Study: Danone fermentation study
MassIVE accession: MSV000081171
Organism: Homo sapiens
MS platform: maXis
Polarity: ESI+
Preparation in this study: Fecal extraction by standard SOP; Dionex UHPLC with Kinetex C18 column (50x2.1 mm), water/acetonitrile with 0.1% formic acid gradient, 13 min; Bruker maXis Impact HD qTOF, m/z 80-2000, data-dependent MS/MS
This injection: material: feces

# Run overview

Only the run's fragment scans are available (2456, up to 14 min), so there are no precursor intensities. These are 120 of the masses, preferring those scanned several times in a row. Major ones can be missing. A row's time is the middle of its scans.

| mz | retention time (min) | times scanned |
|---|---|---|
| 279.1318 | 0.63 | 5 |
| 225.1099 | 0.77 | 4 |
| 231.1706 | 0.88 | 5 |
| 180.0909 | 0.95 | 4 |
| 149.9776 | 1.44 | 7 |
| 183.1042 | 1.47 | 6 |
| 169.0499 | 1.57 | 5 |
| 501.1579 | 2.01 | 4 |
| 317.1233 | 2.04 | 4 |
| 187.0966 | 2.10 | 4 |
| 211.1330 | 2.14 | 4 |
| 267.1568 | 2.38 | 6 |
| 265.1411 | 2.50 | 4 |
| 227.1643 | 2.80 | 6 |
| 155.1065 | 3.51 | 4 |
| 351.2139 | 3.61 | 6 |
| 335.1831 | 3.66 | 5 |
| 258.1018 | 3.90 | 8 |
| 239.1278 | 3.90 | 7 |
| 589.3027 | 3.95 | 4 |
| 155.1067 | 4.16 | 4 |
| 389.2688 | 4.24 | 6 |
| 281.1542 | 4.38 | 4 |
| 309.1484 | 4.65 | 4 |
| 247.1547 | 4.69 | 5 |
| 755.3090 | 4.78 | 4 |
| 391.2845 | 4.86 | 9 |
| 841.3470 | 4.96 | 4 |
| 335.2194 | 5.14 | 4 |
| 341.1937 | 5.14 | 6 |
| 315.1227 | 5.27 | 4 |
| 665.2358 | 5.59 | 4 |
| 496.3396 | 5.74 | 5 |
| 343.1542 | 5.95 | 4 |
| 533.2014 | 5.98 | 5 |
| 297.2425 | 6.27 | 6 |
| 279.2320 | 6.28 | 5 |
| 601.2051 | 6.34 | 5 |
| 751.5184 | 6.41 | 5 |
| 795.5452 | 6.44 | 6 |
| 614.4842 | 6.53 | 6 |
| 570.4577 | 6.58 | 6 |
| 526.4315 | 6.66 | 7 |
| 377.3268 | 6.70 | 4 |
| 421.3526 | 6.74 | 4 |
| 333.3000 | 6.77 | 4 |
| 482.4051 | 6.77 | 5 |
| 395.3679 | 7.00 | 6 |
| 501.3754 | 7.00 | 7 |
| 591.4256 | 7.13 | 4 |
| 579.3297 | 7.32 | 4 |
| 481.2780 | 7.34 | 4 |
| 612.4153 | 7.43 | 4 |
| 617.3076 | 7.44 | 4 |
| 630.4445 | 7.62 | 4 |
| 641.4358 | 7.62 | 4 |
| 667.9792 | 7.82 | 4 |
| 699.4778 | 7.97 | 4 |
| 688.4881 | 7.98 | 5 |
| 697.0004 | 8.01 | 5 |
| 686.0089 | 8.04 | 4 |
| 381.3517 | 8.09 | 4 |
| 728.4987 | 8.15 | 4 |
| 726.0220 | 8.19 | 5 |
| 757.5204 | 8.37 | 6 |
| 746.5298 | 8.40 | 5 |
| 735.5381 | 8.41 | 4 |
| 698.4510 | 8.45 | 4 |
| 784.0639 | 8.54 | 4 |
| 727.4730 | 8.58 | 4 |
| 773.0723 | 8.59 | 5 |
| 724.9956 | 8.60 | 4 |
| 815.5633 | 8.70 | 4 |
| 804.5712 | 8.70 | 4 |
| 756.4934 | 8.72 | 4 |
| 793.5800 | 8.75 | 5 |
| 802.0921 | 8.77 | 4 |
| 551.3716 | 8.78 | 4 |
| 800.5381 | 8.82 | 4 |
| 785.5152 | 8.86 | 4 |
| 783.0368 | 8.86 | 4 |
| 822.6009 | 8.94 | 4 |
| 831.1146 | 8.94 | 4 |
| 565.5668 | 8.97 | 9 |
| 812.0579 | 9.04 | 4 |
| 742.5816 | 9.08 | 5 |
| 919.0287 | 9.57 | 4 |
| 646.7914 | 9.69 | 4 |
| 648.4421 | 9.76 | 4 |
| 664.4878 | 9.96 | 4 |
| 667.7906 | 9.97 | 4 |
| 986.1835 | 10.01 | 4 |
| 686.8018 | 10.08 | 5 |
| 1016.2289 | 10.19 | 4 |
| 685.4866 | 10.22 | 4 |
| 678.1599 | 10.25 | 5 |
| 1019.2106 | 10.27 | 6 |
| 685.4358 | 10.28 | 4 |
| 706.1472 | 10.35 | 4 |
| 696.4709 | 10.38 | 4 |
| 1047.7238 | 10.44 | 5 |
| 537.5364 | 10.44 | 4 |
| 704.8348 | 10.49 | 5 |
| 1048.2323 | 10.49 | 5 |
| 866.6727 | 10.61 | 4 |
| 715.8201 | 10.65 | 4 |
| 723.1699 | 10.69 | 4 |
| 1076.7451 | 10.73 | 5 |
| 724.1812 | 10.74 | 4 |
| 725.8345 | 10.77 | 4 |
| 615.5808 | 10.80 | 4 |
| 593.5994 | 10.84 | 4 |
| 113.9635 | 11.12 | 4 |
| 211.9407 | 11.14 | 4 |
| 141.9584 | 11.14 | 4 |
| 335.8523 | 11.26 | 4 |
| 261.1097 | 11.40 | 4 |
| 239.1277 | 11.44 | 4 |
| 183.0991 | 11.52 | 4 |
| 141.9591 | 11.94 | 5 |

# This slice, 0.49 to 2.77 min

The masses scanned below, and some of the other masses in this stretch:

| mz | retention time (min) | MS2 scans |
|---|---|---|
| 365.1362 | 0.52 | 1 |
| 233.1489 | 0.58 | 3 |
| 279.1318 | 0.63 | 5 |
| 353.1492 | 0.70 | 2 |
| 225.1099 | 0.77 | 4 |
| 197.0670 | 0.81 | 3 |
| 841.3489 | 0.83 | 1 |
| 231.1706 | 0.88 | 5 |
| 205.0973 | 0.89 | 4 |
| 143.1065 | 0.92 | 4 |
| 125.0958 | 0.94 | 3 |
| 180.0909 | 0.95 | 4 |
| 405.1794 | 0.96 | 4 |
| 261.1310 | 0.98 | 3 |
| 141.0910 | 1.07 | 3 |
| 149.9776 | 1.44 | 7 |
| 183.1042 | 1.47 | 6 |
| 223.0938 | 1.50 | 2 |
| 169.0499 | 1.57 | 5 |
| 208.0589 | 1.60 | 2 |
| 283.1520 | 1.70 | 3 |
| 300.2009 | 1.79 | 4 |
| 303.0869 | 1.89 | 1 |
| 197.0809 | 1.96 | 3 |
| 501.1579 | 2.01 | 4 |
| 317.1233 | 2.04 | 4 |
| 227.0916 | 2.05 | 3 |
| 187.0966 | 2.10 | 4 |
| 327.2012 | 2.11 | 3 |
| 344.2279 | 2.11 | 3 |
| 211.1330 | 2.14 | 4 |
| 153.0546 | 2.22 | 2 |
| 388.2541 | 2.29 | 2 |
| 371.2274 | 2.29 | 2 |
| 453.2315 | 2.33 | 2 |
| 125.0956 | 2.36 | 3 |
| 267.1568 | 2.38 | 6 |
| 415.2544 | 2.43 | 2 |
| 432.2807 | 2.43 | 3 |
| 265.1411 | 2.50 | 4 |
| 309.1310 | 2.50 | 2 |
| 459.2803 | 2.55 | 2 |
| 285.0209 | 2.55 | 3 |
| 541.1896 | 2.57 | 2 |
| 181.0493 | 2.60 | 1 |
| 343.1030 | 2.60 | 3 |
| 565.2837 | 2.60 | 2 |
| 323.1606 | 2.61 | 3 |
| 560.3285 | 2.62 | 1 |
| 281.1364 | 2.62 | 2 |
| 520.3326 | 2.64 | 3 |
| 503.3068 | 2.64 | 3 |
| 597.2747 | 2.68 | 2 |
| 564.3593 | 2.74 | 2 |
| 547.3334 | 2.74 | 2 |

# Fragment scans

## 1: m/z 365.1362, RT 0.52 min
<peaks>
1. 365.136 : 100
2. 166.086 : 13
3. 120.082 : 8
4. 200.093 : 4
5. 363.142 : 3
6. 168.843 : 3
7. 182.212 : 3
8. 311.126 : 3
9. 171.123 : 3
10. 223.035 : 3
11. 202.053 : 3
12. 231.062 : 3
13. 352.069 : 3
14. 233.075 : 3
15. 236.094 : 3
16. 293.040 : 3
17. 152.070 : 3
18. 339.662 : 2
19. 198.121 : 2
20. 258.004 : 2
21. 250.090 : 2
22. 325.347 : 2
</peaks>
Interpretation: Precursor loses C5H7NO3 to 236.094. By mass alone: 152.070 C8H10NO2+.

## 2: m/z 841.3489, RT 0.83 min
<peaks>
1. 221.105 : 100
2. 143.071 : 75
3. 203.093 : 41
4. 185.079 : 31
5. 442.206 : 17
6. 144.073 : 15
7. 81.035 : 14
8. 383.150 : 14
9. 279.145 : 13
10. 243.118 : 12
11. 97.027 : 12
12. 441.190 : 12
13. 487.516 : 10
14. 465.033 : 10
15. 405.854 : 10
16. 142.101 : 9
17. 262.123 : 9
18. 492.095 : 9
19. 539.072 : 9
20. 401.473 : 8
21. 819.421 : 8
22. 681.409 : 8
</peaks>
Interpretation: By mass alone: 143.071 C7H11O3+.

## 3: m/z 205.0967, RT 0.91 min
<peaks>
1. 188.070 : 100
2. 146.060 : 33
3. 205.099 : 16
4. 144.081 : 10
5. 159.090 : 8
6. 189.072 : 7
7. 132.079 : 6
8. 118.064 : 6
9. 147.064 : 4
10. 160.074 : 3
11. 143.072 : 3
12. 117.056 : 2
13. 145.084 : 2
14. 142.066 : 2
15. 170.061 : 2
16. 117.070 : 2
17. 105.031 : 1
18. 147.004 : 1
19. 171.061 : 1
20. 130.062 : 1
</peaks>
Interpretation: [M+H]+, C11H12N2O2, NC(Cc1c[nH]c2ccccc12)C(=O)O, Tryptophan [level 2] The spectrum does not separate it from O=C(O)CNCc1c[nH]c2ccccc12.
Peak assignments: 118.064: C8H8N+ (loss of C3H5NO2) | 144.081: C10H10N+ (loss of CH3NO2) | 146.060: C9H8NO+ (loss of C2H5NO) | 188.070: C11H10NO2+ (loss of NH3) | 205.099: C11H13N2O2+ precursor

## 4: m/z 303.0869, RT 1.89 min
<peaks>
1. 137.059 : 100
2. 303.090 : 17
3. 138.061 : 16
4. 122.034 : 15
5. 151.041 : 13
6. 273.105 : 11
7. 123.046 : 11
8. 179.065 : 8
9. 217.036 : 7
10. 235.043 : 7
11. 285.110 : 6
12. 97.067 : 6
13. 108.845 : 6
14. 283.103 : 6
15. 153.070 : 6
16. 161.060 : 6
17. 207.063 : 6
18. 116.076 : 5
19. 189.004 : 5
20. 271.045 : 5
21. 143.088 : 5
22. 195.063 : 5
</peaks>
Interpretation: Ion formula C16H15O6+; adduct and structure open. Estimated probability 0.97.
Peak assignments: 137.059: C8H9O2+ (loss of C8H6O4) | 153.070: C12H9+ (loss of C4H6O6) | 161.060: C10H9O2+ (loss of C6H6O4)

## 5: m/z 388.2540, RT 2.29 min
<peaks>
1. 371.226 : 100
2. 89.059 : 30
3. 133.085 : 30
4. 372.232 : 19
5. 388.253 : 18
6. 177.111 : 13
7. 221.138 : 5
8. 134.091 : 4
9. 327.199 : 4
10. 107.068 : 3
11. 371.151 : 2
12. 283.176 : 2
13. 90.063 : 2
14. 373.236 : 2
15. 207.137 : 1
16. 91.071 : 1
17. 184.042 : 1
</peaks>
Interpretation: [M+NH4]+ of C16H34O9: Octaethylene glycol, OCCOCCOCCOCCOCCOCCOCCOCCO. Estimated probability 0.90. Class: Organooxygen compounds.
Possible structures for C16H34O9 [M+NH4]+ (probability): 0.90 Octaethylene glycol, OCCOCCOCCOCCOCCOCCOCCOCCO | 0.10 other
Peak assignments: 89.059: C4H9O2+ (*CCOCCO) | 133.085: C6H13O3+ (*CCOCCOCCO) | 177.111: C8H17O4+ (*CCOCCOCCOCCO) | 371.226: C16H35O9+ (loss of NH3) | 388.253: C16H38NO9+ precursor

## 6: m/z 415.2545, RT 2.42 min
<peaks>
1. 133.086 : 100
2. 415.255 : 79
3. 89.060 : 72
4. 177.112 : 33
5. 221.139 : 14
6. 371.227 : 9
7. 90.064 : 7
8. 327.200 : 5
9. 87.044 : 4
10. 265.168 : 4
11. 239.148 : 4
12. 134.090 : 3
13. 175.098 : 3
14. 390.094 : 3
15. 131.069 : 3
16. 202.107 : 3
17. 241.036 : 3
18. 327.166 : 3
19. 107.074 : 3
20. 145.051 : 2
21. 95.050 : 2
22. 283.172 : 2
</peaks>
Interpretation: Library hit: Nonaethylene glycol; C18H38O10; [M+H]+; OCCOCCOCCOCCOCCOCCOCCOCCOCCO. Regioisomers cannot be ruled out by MS2.
Peak assignments: 87.044: C4H7O2+ | 89.060: C4H9O2+ (*CCOCCO) | 131.069: C6H11O3+ | 133.086: C6H13O3+ (*CCOCCOCCO) | 177.112: C8H17O4+ (*CCOCCOCCOCCO) | 239.148: C10H23O6+ (*OCCOCCOCCOCCOCCO) | 327.200: C14H31O8+ (*OCCOCCOCCOCCOCCOCCOCCO) | 371.227: C16H35O9+ (loss of C2H4O) | 415.255: C18H39O10+ precursor

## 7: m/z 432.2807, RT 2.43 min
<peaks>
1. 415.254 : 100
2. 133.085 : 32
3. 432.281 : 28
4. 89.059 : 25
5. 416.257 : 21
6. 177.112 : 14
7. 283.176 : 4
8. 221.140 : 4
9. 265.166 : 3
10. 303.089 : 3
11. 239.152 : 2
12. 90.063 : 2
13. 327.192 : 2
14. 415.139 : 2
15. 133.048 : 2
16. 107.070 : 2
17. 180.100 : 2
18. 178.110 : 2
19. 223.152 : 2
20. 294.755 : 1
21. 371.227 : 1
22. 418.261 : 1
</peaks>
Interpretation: Comes out with scan 6, and together they fit one molecule, C18H38O10, as [M+H]+ there and [M+NH4]+ here. [M+NH4]+ of C18H38O10, probably Nonaethylene glycol, OCCOCCOCCOCCOCCOCCOCCOCCOCCO. Estimated probability 0.85. Class: Organooxygen compounds.
Possible structures for C18H38O10 [M+NH4]+ (probability): 0.85 Nonaethylene glycol, OCCOCCOCCOCCOCCOCCOCCOCCOCCO | 0.15 other
Peak assignments: 89.059: C4H9O2+ (*CCOCCO) | 133.085: C6H13O3+ (*CCOCCOCCO) | 177.112: C8H17O4+ (*CCOCCOCCOCCO) | 415.254: C18H39O10+ (loss of NH3) | 432.281: C18H42NO10+ precursor

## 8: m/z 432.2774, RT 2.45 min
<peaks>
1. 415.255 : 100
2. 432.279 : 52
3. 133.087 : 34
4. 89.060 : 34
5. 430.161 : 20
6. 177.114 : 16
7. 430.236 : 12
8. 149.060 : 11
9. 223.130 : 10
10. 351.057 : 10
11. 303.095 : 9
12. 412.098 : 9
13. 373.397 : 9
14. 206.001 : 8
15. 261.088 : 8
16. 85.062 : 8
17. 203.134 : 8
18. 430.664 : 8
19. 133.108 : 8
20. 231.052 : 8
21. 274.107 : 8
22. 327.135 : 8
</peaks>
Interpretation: Appears at about the same time as scan 6, and together they fit one molecule, C18H38O10, as [M+H]+ there and [M+NH4]+ here. Going by this scan only: By mass alone: 89.060 C4H9O2+. Often a marker: 89.060 (polyethylene glycol unit); isomers are possible.

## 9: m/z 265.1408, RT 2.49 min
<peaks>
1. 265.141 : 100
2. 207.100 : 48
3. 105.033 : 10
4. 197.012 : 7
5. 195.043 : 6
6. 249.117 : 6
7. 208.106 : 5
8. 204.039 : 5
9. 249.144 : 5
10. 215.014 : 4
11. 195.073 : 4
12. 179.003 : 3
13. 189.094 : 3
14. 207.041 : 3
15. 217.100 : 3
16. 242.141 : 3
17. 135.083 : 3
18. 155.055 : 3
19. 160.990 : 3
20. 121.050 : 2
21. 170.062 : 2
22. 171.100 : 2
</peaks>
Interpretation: Best ion formula, uncertain: C13H22NaO4+.

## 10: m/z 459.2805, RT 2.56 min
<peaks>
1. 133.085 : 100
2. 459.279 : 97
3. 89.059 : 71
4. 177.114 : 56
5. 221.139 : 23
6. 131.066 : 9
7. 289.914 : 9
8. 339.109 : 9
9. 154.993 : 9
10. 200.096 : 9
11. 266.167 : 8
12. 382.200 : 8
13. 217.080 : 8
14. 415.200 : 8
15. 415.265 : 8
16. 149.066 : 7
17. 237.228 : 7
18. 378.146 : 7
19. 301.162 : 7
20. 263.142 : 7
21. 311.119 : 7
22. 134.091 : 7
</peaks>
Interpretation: [M+H]+ of C20H42O11, probably decaethylene glycol, OCCOCCOCCOCCOCCOCCOCCOCCOCCOCCO. Estimated probability 0.81. Class: Organooxygen compounds.
Possible structures for C20H42O11 [M+H]+ (probability): 0.81 decaethylene glycol, OCCOCCOCCOCCOCCOCCOCCOCCOCCOCCO | 0.19 other
Peak assignments: 89.059: C4H9O2+ (*CCOCCO) | 133.085: C6H13O3+ (*CCOCCOCCO) | 459.279: C20H43O11+ precursor

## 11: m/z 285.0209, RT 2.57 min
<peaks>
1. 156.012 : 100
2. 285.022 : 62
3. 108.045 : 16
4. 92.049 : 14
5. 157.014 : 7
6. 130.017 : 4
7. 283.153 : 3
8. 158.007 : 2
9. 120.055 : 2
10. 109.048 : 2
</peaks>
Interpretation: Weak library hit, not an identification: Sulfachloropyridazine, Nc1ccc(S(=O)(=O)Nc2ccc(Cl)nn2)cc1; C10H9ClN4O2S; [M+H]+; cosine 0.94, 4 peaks.

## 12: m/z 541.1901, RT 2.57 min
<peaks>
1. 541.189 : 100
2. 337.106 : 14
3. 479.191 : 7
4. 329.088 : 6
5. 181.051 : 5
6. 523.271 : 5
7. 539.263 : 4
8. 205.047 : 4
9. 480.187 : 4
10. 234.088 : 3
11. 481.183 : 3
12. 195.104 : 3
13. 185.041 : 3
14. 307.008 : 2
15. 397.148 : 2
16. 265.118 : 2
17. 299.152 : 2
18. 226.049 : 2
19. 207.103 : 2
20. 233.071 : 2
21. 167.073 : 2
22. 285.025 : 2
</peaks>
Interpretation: Best ion formula, uncertain: C23H34NaO13+. This ion alone may not settle the call.

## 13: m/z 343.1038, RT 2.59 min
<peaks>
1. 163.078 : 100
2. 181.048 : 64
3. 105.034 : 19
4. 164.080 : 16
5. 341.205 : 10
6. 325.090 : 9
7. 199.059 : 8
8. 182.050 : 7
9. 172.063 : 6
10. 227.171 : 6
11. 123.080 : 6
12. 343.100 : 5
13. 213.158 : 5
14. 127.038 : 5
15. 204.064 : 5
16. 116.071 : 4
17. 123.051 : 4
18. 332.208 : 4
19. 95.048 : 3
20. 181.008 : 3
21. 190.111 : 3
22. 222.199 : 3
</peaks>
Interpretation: Ion formula C15H19O9+; adduct and structure open. This scan alone may not settle the call. Much of the strong signal is not assigned to this ion.

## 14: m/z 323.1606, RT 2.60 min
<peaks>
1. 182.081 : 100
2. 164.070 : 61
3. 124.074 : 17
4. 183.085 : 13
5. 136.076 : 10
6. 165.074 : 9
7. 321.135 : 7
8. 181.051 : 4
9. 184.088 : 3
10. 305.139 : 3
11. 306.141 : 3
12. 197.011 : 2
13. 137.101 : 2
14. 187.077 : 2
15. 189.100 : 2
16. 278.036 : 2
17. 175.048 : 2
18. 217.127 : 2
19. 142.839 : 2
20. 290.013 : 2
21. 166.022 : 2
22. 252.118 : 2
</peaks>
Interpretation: Ion C16H23N2O5+, likely [M+H]+ of C16H22N2O5; structure open. This scan alone may not settle the call. Estimated probability 0.70.
Peak assignments: 136.076: C8H10NO+ (loss of C8H13NO4) | 164.070: C9H10NO2+ (loss of C7H13NO3) | 182.081: C9H12NO3+ (loss of C7H11NO2)

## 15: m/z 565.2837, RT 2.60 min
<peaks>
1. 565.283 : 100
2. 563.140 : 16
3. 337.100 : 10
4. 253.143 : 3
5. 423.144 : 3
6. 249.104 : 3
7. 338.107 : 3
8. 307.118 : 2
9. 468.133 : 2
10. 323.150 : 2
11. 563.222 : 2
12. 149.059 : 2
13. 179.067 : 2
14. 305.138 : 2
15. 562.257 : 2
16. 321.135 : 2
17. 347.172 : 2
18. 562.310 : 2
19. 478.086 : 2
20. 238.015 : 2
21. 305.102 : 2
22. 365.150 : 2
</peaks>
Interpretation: Best ion formula, uncertain: C24H46NaO13+. This ion alone may not settle the call.

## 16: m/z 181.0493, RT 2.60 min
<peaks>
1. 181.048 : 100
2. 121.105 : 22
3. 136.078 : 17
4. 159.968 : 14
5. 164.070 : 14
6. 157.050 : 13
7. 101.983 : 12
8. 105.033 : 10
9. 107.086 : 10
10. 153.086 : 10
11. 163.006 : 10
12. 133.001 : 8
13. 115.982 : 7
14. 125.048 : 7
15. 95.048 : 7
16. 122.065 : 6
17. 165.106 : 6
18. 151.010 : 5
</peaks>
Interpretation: Best ion formula, uncertain: C9H9O4+. This scan alone may not settle the call.

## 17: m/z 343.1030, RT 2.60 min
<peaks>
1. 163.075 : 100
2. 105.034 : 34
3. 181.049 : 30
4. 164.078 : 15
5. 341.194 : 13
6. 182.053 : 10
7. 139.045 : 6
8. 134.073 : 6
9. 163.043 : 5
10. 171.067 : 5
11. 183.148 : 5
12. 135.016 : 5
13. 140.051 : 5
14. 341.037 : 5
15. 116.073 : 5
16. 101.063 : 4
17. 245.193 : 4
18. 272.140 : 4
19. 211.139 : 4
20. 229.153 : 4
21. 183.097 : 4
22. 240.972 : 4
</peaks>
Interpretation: Ion C15H19O9+, likely [M+H-H2O]+ of C15H20O10; structure open. This scan alone may not settle the call. Estimated probability 0.86.
Possible structures for C15H20O10 [M+H-H2O]+ (probability): 0.42 COc1cc(C(=O)OCC2OC(O)C(O)C(O)C2O)cc(OC)c1O | 0.08 Benzoic acid + 1O, 2MeO, O-Hex, COc1cc(C(=O)OC2OC(CO)C(O)C(O)C2O)cc(OC)c1O | 0.04 COc1cc(C(=O)OC2C(O)OC(CO)C(O)C2O)cc(OC)c1O | 0.03 COc1cc(C(=O)OCC(O)C(O)C(O)C(O)C=O)cc(OC)c1O (in silico) | 0.43 other
Peak assignments: 105.034: C7H5O+ | 163.075: C10H11O2+ (loss of C5H8O7) | 181.049: C9H9O4+ (loss of C6H10O5)

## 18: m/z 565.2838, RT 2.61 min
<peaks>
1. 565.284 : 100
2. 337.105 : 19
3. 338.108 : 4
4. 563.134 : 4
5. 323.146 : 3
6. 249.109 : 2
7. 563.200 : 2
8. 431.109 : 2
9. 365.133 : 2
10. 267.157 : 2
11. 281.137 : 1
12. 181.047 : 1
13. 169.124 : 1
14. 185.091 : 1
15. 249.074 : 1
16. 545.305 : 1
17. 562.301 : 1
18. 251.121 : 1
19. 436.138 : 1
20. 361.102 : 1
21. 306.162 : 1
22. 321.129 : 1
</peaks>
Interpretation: Best ion formula, uncertain: C31H41N4O4S+. Estimated probability 0.56.
Possible structures for C31H40N4O4S [M+H]+ (probability): 0.21 COc1ccc(C(C#N)=Cc2ccc(N3CCC(C4CCCCN4C4CCN(C(=O)O)CC4)CC3)s2)cc1OC | 0.79 other
Peak assignments: 185.091: C8H13N2O3+ | 251.121: C13H19N2OS+ | 306.162: C16H24N3OS+ | 321.129: C21H21OS+ | 323.146: C21H23OS+ | 337.105: C18H15N3O4+• | 565.284: C31H41N4O4S+ precursor

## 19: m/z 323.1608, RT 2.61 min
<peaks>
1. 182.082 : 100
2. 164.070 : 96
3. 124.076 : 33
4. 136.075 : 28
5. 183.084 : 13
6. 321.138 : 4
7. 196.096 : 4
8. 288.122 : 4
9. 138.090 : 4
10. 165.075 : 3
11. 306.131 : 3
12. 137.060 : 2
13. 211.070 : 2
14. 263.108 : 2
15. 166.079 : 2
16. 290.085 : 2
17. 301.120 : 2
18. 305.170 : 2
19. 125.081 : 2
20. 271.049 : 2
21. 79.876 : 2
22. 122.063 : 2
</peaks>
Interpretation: Best ion formula, uncertain: C16H23N2O5+. Estimated probability 0.51.
Peak assignments: 124.076: C7H10NO+ (loss of C9H13NO4) | 136.075: C8H10NO+ (loss of C8H13NO4) | 164.070: C9H10NO2+ (loss of C7H13NO3) | 182.082: C9H12NO3+ (loss of C7H11NO2)

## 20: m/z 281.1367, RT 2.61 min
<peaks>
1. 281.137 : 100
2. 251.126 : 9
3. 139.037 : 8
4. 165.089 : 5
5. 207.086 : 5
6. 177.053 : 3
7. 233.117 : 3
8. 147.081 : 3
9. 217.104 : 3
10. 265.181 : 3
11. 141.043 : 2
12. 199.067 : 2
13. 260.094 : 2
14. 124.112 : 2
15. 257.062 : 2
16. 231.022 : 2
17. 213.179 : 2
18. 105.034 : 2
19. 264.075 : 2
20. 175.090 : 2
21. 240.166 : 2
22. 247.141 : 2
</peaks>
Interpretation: Precursor loses CH2O to 251.126. By mass alone: 124.112 C8H14N+.

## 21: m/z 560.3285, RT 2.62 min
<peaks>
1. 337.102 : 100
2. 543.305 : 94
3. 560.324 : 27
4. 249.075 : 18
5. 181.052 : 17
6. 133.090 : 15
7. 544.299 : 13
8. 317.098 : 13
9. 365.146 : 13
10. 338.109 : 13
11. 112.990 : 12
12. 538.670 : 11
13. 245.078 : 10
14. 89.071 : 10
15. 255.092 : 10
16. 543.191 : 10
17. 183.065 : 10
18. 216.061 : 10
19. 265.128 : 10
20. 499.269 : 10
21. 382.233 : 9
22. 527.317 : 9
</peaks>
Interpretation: Ion formula C24H50NO13+; adduct and structure open. This scan alone may not settle the call.

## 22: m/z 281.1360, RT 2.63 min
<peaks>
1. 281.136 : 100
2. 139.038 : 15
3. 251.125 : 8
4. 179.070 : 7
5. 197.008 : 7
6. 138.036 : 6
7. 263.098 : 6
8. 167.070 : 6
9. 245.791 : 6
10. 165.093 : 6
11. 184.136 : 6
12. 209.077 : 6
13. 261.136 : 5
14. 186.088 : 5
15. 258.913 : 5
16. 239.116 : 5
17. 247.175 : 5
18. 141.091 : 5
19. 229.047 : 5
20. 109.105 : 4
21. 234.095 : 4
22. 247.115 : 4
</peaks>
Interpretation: Precursor loses CH2O to 251.125. By mass alone: 141.091 C8H13O2+.

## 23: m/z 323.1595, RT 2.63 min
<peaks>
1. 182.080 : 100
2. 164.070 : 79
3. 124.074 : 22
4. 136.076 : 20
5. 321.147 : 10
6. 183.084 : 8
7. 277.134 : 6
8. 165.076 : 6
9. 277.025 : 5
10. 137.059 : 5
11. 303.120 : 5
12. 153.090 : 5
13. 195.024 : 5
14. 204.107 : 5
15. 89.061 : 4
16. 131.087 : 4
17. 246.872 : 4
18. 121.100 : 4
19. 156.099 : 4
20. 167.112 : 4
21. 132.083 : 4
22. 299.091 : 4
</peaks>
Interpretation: Ion C16H23N2O5+, likely [M+H]+ of C16H22N2O5; structure open. This scan alone may not settle the call. Estimated probability 0.70.
Peak assignments: 121.100: C9H13+ | 136.076: C8H10NO+ (loss of C8H13NO4) | 137.059: C8H9O2+ (loss of C8H14N2O3) | 153.090: C9H13O2+ (loss of C7H10N2O3) | 164.070: C9H10NO2+ (loss of C7H13NO3) | 165.076: C6H13O5+ (loss of C10H10N2) | 182.080: C9H12NO3+ (loss of C7H11NO2)

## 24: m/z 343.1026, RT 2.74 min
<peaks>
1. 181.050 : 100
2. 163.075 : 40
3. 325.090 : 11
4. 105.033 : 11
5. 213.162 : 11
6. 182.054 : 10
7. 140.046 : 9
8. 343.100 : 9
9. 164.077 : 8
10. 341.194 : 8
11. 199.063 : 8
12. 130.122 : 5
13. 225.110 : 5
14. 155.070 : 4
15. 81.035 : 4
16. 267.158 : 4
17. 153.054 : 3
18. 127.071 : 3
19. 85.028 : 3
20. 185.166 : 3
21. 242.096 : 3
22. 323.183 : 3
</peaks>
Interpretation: Best ion formula, uncertain: C15H19O9+. This scan alone may not settle the call.

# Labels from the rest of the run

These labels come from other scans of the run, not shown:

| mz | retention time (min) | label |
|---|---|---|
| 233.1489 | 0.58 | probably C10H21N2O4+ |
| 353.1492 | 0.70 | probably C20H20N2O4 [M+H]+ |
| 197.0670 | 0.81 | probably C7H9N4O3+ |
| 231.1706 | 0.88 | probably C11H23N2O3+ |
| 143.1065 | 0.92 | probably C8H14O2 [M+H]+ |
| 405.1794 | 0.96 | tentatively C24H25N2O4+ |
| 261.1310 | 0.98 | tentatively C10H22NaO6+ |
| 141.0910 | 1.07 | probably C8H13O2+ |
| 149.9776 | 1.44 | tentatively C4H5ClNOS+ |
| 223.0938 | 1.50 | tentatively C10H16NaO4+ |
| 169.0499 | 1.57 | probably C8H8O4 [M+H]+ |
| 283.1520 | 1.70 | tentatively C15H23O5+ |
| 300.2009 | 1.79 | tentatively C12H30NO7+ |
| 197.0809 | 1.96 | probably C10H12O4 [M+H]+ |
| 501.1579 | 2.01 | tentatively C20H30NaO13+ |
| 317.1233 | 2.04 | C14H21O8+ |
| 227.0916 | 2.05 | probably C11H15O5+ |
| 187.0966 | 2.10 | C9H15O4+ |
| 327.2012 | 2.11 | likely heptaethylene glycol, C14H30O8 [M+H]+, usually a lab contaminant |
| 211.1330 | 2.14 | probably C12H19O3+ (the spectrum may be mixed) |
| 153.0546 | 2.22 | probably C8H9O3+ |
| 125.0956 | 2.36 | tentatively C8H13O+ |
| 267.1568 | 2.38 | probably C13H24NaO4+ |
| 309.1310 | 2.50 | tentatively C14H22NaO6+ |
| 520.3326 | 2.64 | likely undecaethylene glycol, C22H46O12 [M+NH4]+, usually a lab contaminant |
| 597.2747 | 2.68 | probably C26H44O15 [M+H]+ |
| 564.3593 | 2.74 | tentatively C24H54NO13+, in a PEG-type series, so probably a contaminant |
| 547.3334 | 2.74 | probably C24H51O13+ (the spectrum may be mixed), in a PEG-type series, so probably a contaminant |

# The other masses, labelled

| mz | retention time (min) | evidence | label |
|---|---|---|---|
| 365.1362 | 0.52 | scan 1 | unknown |
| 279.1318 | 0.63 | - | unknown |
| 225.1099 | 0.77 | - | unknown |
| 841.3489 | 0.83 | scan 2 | unknown |
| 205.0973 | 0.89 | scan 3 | putatively Tryptophan or an isomer, C11H12N2O2 [M+H]+ |
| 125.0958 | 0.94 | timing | probably [M+H-H2O]+ of the molecule that gives 143.1065 (C8H14O2) |
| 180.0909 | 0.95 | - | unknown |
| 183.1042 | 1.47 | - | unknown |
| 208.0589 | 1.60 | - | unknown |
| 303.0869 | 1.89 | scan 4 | C16H15O6+ |
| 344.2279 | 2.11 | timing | probably [M+NH4]+ of the molecule that gives 327.2012 (likely heptaethylene glycol), usually a lab contaminant |
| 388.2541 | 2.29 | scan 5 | Octaethylene glycol, C16H34O9 [M+NH4]+, usually a lab contaminant |
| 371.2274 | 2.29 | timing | probably [M+H]+ of the molecule that gives 388.2541 (Octaethylene glycol), usually a lab contaminant |
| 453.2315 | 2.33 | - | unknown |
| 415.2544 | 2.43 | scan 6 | putatively Nonaethylene glycol, C18H38O10 [M+H]+, usually a lab contaminant |
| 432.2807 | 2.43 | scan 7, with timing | probably [M+NH4]+ of the molecule that gives 415.2544 (putatively Nonaethylene glycol), usually a lab contaminant |
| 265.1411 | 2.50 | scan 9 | tentatively C13H22NaO4+ |
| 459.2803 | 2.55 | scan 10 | likely decaethylene glycol, C20H42O11 [M+H]+, usually a lab contaminant |
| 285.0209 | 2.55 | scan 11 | unknown |
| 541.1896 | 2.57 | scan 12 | tentatively C23H34NaO13+ |
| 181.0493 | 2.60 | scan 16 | tentatively C9H9O4+ |
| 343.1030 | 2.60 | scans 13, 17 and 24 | probably C15H20O10 [M+H-H2O]+ |
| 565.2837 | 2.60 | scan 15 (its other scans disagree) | tentatively C24H46NaO13+ |
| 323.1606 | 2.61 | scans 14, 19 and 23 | probably C16H22N2O5 [M+H]+ |
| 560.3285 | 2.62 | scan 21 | probably C24H50NO13+ |
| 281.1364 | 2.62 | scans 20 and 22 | unknown |
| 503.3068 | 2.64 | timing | probably [M+H]+ of the molecule that gives 520.3326 (likely undecaethylene glycol), usually a lab contaminant |

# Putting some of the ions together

- At 0.92 min, 2 masses probably come from one molecule, C8H14O2: 143.1065 [M+H]+ and 125.0958 [M+H-H2O]+.
- At 2.11 min, 2 masses probably come from one molecule, likely heptaethylene glycol (C14H30O8), usually a lab contaminant: 327.2012 [M+H]+ and 344.2279 [M+NH4]+.
- At 2.29 min, 2 masses probably come from one molecule, Octaethylene glycol (C16H34O9), usually a lab contaminant: 388.2541 [M+NH4]+ and 371.2274 [M+H]+.
- At 2.43 min, 2 masses probably come from one molecule, putatively Nonaethylene glycol (C18H38O10), usually a lab contaminant: 415.2544 [M+H]+ and 432.2807 [M+NH4]+.
- At 2.64 min, 2 masses probably come from one molecule, likely undecaethylene glycol (C22H46O12), usually a lab contaminant: 520.3326 [M+NH4]+ and 503.3068 [M+H]+.